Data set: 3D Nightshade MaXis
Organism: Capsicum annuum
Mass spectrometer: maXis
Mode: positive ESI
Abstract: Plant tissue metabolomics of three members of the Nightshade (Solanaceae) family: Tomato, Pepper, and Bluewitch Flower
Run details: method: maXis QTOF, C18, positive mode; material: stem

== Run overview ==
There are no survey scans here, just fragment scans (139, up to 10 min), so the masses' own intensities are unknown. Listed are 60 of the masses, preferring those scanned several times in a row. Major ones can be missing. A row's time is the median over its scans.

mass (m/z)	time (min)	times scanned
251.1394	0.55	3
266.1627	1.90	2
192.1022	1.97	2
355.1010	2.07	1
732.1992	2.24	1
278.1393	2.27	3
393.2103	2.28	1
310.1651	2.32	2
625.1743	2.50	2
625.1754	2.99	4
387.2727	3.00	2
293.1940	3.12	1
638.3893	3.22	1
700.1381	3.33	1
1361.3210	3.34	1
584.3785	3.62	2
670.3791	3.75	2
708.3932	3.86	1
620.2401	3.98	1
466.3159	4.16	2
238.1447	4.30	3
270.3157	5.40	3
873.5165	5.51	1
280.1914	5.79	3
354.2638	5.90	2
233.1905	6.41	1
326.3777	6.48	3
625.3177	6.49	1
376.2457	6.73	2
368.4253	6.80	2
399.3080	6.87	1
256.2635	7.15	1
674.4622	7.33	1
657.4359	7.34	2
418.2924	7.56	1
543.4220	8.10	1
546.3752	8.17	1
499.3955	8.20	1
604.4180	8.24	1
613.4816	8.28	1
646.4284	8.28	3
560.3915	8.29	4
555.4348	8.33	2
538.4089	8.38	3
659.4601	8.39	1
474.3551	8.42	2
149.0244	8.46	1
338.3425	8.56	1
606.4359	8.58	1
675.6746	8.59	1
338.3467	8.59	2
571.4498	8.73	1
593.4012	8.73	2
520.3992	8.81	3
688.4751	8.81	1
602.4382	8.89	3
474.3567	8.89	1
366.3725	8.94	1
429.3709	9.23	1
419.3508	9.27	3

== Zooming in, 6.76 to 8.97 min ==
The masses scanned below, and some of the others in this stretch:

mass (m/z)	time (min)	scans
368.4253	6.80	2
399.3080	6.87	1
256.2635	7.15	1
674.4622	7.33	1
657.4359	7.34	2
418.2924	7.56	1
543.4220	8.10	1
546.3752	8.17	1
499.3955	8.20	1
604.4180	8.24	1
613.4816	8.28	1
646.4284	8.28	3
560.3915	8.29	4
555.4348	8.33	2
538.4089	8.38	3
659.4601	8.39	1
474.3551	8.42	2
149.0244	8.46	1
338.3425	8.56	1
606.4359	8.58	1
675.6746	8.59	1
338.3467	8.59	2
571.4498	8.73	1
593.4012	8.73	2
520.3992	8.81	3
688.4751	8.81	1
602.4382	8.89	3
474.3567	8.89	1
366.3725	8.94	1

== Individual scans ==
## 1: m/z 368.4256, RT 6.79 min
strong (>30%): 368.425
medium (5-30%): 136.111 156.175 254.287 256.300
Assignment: C25H54N+; most likely C25H54N as [M]+. No structure assigned. Class: Organonitrogen compounds. This scan alone may not settle the call.
Peak formulas, by exact mass: 368.425 C25H54N+ precursor; 256.300 C17H38N+; 156.175 C10H22N+
Chance of each structure for C25H54N [M]+: methyltrioctylammonium, CCCCCCCC[N+](C)(CCCCCCCC)CCCCCCCC (0.49); methyl-tris(2-methylheptyl)azanium, CCCCCC(C)C[N+](C)(CC(C)CCCCC)CC(C)CCCCC (0.04); not listed (0.47)

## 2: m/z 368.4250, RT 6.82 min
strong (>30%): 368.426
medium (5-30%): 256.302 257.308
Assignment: Ion formula C25H54N+; adduct and structure open. This scan alone may not settle the call.

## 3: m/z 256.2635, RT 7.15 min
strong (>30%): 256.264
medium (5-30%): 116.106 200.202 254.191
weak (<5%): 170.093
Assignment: C16H34NO+; most likely C16H33NO as [M+H]+. No structure assigned.

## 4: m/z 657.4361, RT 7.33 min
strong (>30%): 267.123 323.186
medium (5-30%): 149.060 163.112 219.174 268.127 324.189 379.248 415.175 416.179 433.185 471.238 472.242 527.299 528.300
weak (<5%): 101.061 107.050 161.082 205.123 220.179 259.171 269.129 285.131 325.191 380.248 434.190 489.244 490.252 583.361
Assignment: Tentatively CC(C)(C)c1cc(CCC(=O)OCC(CO)(CO)COC(=O)CCc2cc(C(C)(C)C)c(O)c(C(C)(C)C)c2)cc(C(C)(C)C)c1O (C39H60O8, [M+H]+). Class: Benzene and substituted derivatives.
Peak formulas, by exact mass: 527.299 C31H43O7+; 471.238 C27H35O7+; 433.185 C23H29O8+; 415.175 C23H27O7+; 379.248 C22H35O5+; 323.186 C18H27O5+; 267.123 C14H19O5+; 219.174 C15H23O+; 163.112 C11H15O+; 149.060 C9H9O2+; 107.050 C7H7O+
Chance of each structure for C39H60O8 [M+H]+: CC(C)(C)c1cc(CCC(=O)OCC(CO)(CO)COC(=O)CCc2cc(C(C)(C)C)c(O)c(C(C)(C)C)c2)cc(C(C)(C)C)c1O (0.65); CC(C)(C)c1cc(CCC(=O)OCC(C)(COC(=O)CCc2cc(C(C)(C)C)c(O)c(C(C)(C)C)c2)C(O)O)cc(C(C)(C)C)c1O (0.07); not listed (0.28)

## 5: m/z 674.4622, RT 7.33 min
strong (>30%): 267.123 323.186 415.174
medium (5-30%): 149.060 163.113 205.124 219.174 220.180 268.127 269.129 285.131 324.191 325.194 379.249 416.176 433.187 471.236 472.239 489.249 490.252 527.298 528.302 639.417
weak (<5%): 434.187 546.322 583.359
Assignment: Elutes with scan 4, and the two masses fit one molecule, C39H60O8, as [M+H]+ there and [M+NH4]+ here. Likely CC(C)(C)c1cc(CCC(=O)OCC(CO)(CO)COC(=O)CCc2cc(C(C)(C)C)c(O)c(C(C)(C)C)c2)cc(C(C)(C)C)c1O (C39H60O8, [M+NH4]+).
Peak formulas, by exact mass: 489.249 C27H37O8+; 433.187 C23H29O8+; 379.249 C22H35O5+; 323.186 C18H27O5+; 285.131 C14H21O6+; 267.123 C14H19O5+; 219.174 C15H23O+ from *Cc1cc(C(C)(C)C)c(O)c(C(C)(C)C)c1; 163.113 C11H15O+; 149.060 C9H9O2+
Chance of each structure for C39H60O8 [M+NH4]+: CC(C)(C)c1cc(CCC(=O)OCC(CO)(CO)COC(=O)CCc2cc(C(C)(C)C)c(O)c(C(C)(C)C)c2)cc(C(C)(C)C)c1O (0.78); not listed (0.22)

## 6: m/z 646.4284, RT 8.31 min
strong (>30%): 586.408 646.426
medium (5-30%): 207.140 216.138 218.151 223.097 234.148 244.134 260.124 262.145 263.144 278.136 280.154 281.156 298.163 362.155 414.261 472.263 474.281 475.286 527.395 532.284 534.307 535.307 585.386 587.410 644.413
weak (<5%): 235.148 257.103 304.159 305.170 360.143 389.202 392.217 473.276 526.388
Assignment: C35H61NNaO8+; most likely C35H61NO8 as [M+Na]+. No structure assigned. This scan alone may not settle the call.
Peak formulas, by exact mass: 646.426 C35H61NNaO8+ precursor; 586.408 C33H57NNaO6+ loss of C2H4O2; 534.307 C27H45NNaO8+; 532.284 C27H43NNaO8+; 474.281 C25H41NNaO6+; 472.263 C25H39NNaO6+; 414.261 C23H37NNaO4+; 362.155 C17H25NNaO6+; 360.143 C17H23NNaO6+; 305.170 C16H26NaO4+; 280.154 C15H22NO4+; 278.136 C13H21NNaO4+; 263.144 C19H19O+; 262.145 C15H20NO3+; 260.124 C13H19NNaO3+; 257.103 C12H17O6+; 244.134 C15H18NO2+; 223.097 C12H15O4+; 218.151 C12H21NNaO+; 216.138 C14H18NO+

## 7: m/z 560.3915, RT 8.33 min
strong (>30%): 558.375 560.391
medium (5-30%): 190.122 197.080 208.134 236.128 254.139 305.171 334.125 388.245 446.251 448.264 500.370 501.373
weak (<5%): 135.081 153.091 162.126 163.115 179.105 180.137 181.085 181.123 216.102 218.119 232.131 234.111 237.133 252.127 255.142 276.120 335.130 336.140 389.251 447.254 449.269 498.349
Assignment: C31H55NNaO6+; most likely C31H55NO6 as [M+Na]+. No structure assigned.
Peak formulas, by exact mass: 560.391 C31H55NNaO6+ precursor; 500.370 C29H51NNaO4+ loss of C2H4O2; 448.264 C23H39NNaO6+; 446.251 C23H37NNaO6+; 388.245 C21H35NNaO4+; 336.140 C15H23NNaO6+; 334.125 C15H21NNaO6+; 305.171 C16H26NaO4+; 276.120 C13H19NNaO4+; 254.139 C13H20NO4+; 236.128 C13H18NO3+; 232.131 C12H19NNaO2+; 218.119 C13H16NO2+; 216.102 C13H14NO2+; 208.134 C12H18NO2+; 197.080 C10H13O4+; 190.122 C12H16NO+; 181.123 C11H17O2+; 179.105 C9H16NaO2+; 162.126 C9H17NNa+; 153.091 C9H13O2+; 135.081 C9H11O+

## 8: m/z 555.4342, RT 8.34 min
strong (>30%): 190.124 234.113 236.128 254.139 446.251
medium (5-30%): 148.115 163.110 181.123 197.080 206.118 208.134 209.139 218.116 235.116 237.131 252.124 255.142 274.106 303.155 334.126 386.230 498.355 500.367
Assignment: Comes out with scan 7, and the two masses fit one molecule, C31H55NO6, as [M+Na]+ there and [M+NH4]+ here. That would make the ion C31H59N2O6+.
Peak formulas, by exact mass: 303.155 C13H23N2O6+; 254.139 C13H20NO4+; 252.124 C13H18NO4+; 236.128 C13H18NO3+; 234.113 C13H16NO3+; 218.116 C13H16NO2+; 208.134 C12H18NO2+; 206.118 C12H16NO2+; 197.080 C10H13O4+; 190.124 C12H16NO+; 181.123 C11H17O2+

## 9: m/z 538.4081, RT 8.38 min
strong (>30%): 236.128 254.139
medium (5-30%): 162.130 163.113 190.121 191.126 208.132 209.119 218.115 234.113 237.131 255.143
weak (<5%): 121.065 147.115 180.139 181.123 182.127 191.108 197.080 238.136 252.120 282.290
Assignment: Best ion formula, uncertain: C31H56NO6+.
Peak formulas, by exact mass: 254.139 C13H20NO4+; 236.128 C13H18NO3+; 234.113 C13H16NO3+; 209.119 C12H17O3+; 208.132 C12H18NO2+; 190.121 C12H16NO+; 181.123 C11H17O2+; 163.113 C11H15O+

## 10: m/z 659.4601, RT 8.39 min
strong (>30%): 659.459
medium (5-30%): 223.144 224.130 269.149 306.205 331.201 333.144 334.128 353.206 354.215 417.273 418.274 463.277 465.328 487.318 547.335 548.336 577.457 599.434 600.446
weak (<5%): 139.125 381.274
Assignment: C36H64N2NaO7+; most likely C36H64N2O7 as [M+Na]+. No structure assigned.
Peak formulas, by exact mass: 659.459 C36H64N2NaO7+ precursor; 547.335 C28H48N2NaO7+; 487.318 C26H44N2NaO5+; 224.130 C12H18NO3+

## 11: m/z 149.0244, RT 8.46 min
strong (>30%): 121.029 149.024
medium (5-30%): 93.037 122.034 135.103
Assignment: Best ion formula, uncertain: C8H5O3+. This scan alone may not settle the call.
Peak formulas, by exact mass: 149.024 C8H5O3+ precursor; 121.029 C7H5O2+ loss of CO

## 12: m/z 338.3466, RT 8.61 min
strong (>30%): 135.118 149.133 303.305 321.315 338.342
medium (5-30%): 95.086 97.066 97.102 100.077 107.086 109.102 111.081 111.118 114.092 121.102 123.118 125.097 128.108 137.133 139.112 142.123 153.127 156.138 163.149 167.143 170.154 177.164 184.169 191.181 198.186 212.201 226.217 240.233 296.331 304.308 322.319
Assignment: By mass alone: 137.133 C10H17+, 135.118 C10H15+, 128.108 C7H14NO+, 123.118 C9H15+, 121.102 C9H13+, 114.092 C6H12NO+, 111.118 C8H15+, 109.102 C8H13+, 107.086 C8H11+, 100.077 C5H10NO+, 97.102 C7H13+, 97.066 C6H9O+, 95.086 C7H11+. Formula: undetermined. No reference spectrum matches.

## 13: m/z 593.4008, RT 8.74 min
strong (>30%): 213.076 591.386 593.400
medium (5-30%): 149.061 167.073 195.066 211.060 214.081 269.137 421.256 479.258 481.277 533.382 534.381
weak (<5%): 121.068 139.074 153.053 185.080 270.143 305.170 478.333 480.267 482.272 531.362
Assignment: Tentatively tris(2-ethylhexyl) 2-acetyloxypropane-1,2,3-tricarboxylate, CCCCC(CC)COC(=O)CC(CC(=O)OCC(CC)CCCC)(OC(C)=O)C(=O)OCC(CC)CCCC (C32H58O8, [M+Na]+). Class: Carboxylic acids and derivatives.
Peak formulas, by exact mass: 593.400 C32H58NaO8+ precursor; 533.382 C30H54NaO6+ loss of C2H4O2; 531.362 C30H52NaO6+ loss of C2H6O2; 481.277 C24H42NaO8+; 479.258 C24H40NaO8+; 421.256 C22H38NaO6+; 305.170 C16H26NaO4+; 213.076 C10H13O5+; 211.060 C10H11O5+; 195.066 C10H11O4+; 153.053 C6H10NaO3+; 149.061 C9H9O2+; 139.074 C6H12NaO2+
Chance of each structure for C32H58O8 [M+Na]+: tris(2-ethylhexyl) 2-acetyloxypropane-1,2,3-tricarboxylate, CCCCC(CC)COC(=O)CC(CC(=O)OCC(CC)CCCC)(OC(C)=O)C(=O)OCC(CC)CCCC (0.57); CC(=O)OC(CC(=O)OCCCCCC(C)C)(CC(=O)OCCCCCC(C)C)C(=O)OCCCCCC(C)C (0.06); not listed (0.37)

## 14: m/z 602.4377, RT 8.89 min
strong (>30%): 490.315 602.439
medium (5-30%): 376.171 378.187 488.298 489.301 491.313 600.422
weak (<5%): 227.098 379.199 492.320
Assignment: Best ion formula, uncertain: C34H61NNaO6+. This scan alone may not settle the call.
Peak formulas, by exact mass: 602.439 C34H61NNaO6+ precursor; 490.315 C26H45NNaO6+; 488.298 C26H43NNaO6+; 378.187 C18H29NNaO6+; 376.171 C18H27NNaO6+

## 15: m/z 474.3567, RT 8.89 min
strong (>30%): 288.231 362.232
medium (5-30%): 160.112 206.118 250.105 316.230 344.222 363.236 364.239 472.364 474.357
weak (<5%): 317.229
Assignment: Best ion formula, uncertain: C29H48NO4+.
Peak formulas, by exact mass: 474.357 C29H48NO4+ precursor; 362.232 C21H32NO4+; 344.222 C21H30NO3+; 288.231 C19H30NO+; 250.105 C13H16NO4+; 206.118 C12H16NO2+; 160.112 C11H14N+

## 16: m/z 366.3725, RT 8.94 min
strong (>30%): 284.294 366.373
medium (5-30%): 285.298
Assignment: [M+H]+ of C24H47NO; a weak lead is N-cyclohexyloctadecanamide, CCCCCCCCCCCCCCCCCC(=O)NC1CCCCC1 or something close to it.
Peak formulas, by exact mass: 366.373 C24H48NO+ precursor; 284.294 C18H38NO+ loss of C6H10

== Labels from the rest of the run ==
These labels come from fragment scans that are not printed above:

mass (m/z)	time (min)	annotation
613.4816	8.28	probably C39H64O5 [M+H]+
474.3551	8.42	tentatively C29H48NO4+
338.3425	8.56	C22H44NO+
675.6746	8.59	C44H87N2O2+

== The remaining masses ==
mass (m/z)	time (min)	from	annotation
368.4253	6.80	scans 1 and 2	probably C25H54N [M]+
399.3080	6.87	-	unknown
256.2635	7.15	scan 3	probably C16H33NO [M+H]+
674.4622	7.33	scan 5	likely CC(C)(C)c1cc(CCC(=O)OCC(CO)(CO)COC(=O)CCc2cc(C(C)(C)C)c(O)c(C(C)(C)C)c2)cc(C(C)(C)C)c1O, C39H60O8 [M+NH4]+, usually a lab contaminant
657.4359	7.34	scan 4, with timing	probably [M+H]+ of the molecule that gives 674.4622 (C39H60O8), usually a lab contaminant
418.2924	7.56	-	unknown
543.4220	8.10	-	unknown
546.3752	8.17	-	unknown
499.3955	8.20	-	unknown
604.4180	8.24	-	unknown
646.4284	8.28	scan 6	probably C35H61NO8 [M+Na]+
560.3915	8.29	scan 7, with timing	probably [M+Na]+ of the molecule that gives 555.4348 (C31H55NO6)
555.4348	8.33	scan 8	probably C31H55NO6 [M+NH4]+
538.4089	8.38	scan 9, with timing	probably [M+H]+ of the molecule that gives 555.4348 (C31H55NO6)
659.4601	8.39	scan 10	probably C36H64N2O7 [M+Na]+
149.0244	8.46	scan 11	tentatively C8H5O3+
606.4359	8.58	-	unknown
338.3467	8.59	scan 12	unknown
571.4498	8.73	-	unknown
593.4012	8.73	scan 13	tentatively tris(2-ethylhexyl) 2-acetyloxypropane-1,2,3-tricarboxylate, C32H58O8 [M+Na]+, usually a lab contaminant
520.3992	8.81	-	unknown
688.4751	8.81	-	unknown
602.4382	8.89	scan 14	tentatively C34H61NNaO6+
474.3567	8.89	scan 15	tentatively C29H48NO4+
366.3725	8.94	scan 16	tentatively N-cyclohexyloctadecanamide or an isomer, C24H47NO [M+H]+, usually a lab contaminant

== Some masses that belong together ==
- At 7.33 min, 2 masses probably come from one molecule, likely CC(C)(C)c1cc(CCC(=O)OCC(CO)(CO)COC(=O)CCc2cc(C(C)(C)C)c(O)c(C(C)(C)C)c2)cc(C(C)(C)C)c1O (C39H60O8), usually a lab contaminant: 674.4622 [M+NH4]+ and 657.4359 [M+H]+.
- At 8.33 min, 3 masses probably come from one molecule, C31H55NO6: 555.4348 [M+NH4]+, 538.4089 [M+H]+ and 560.3915 [M+Na]+.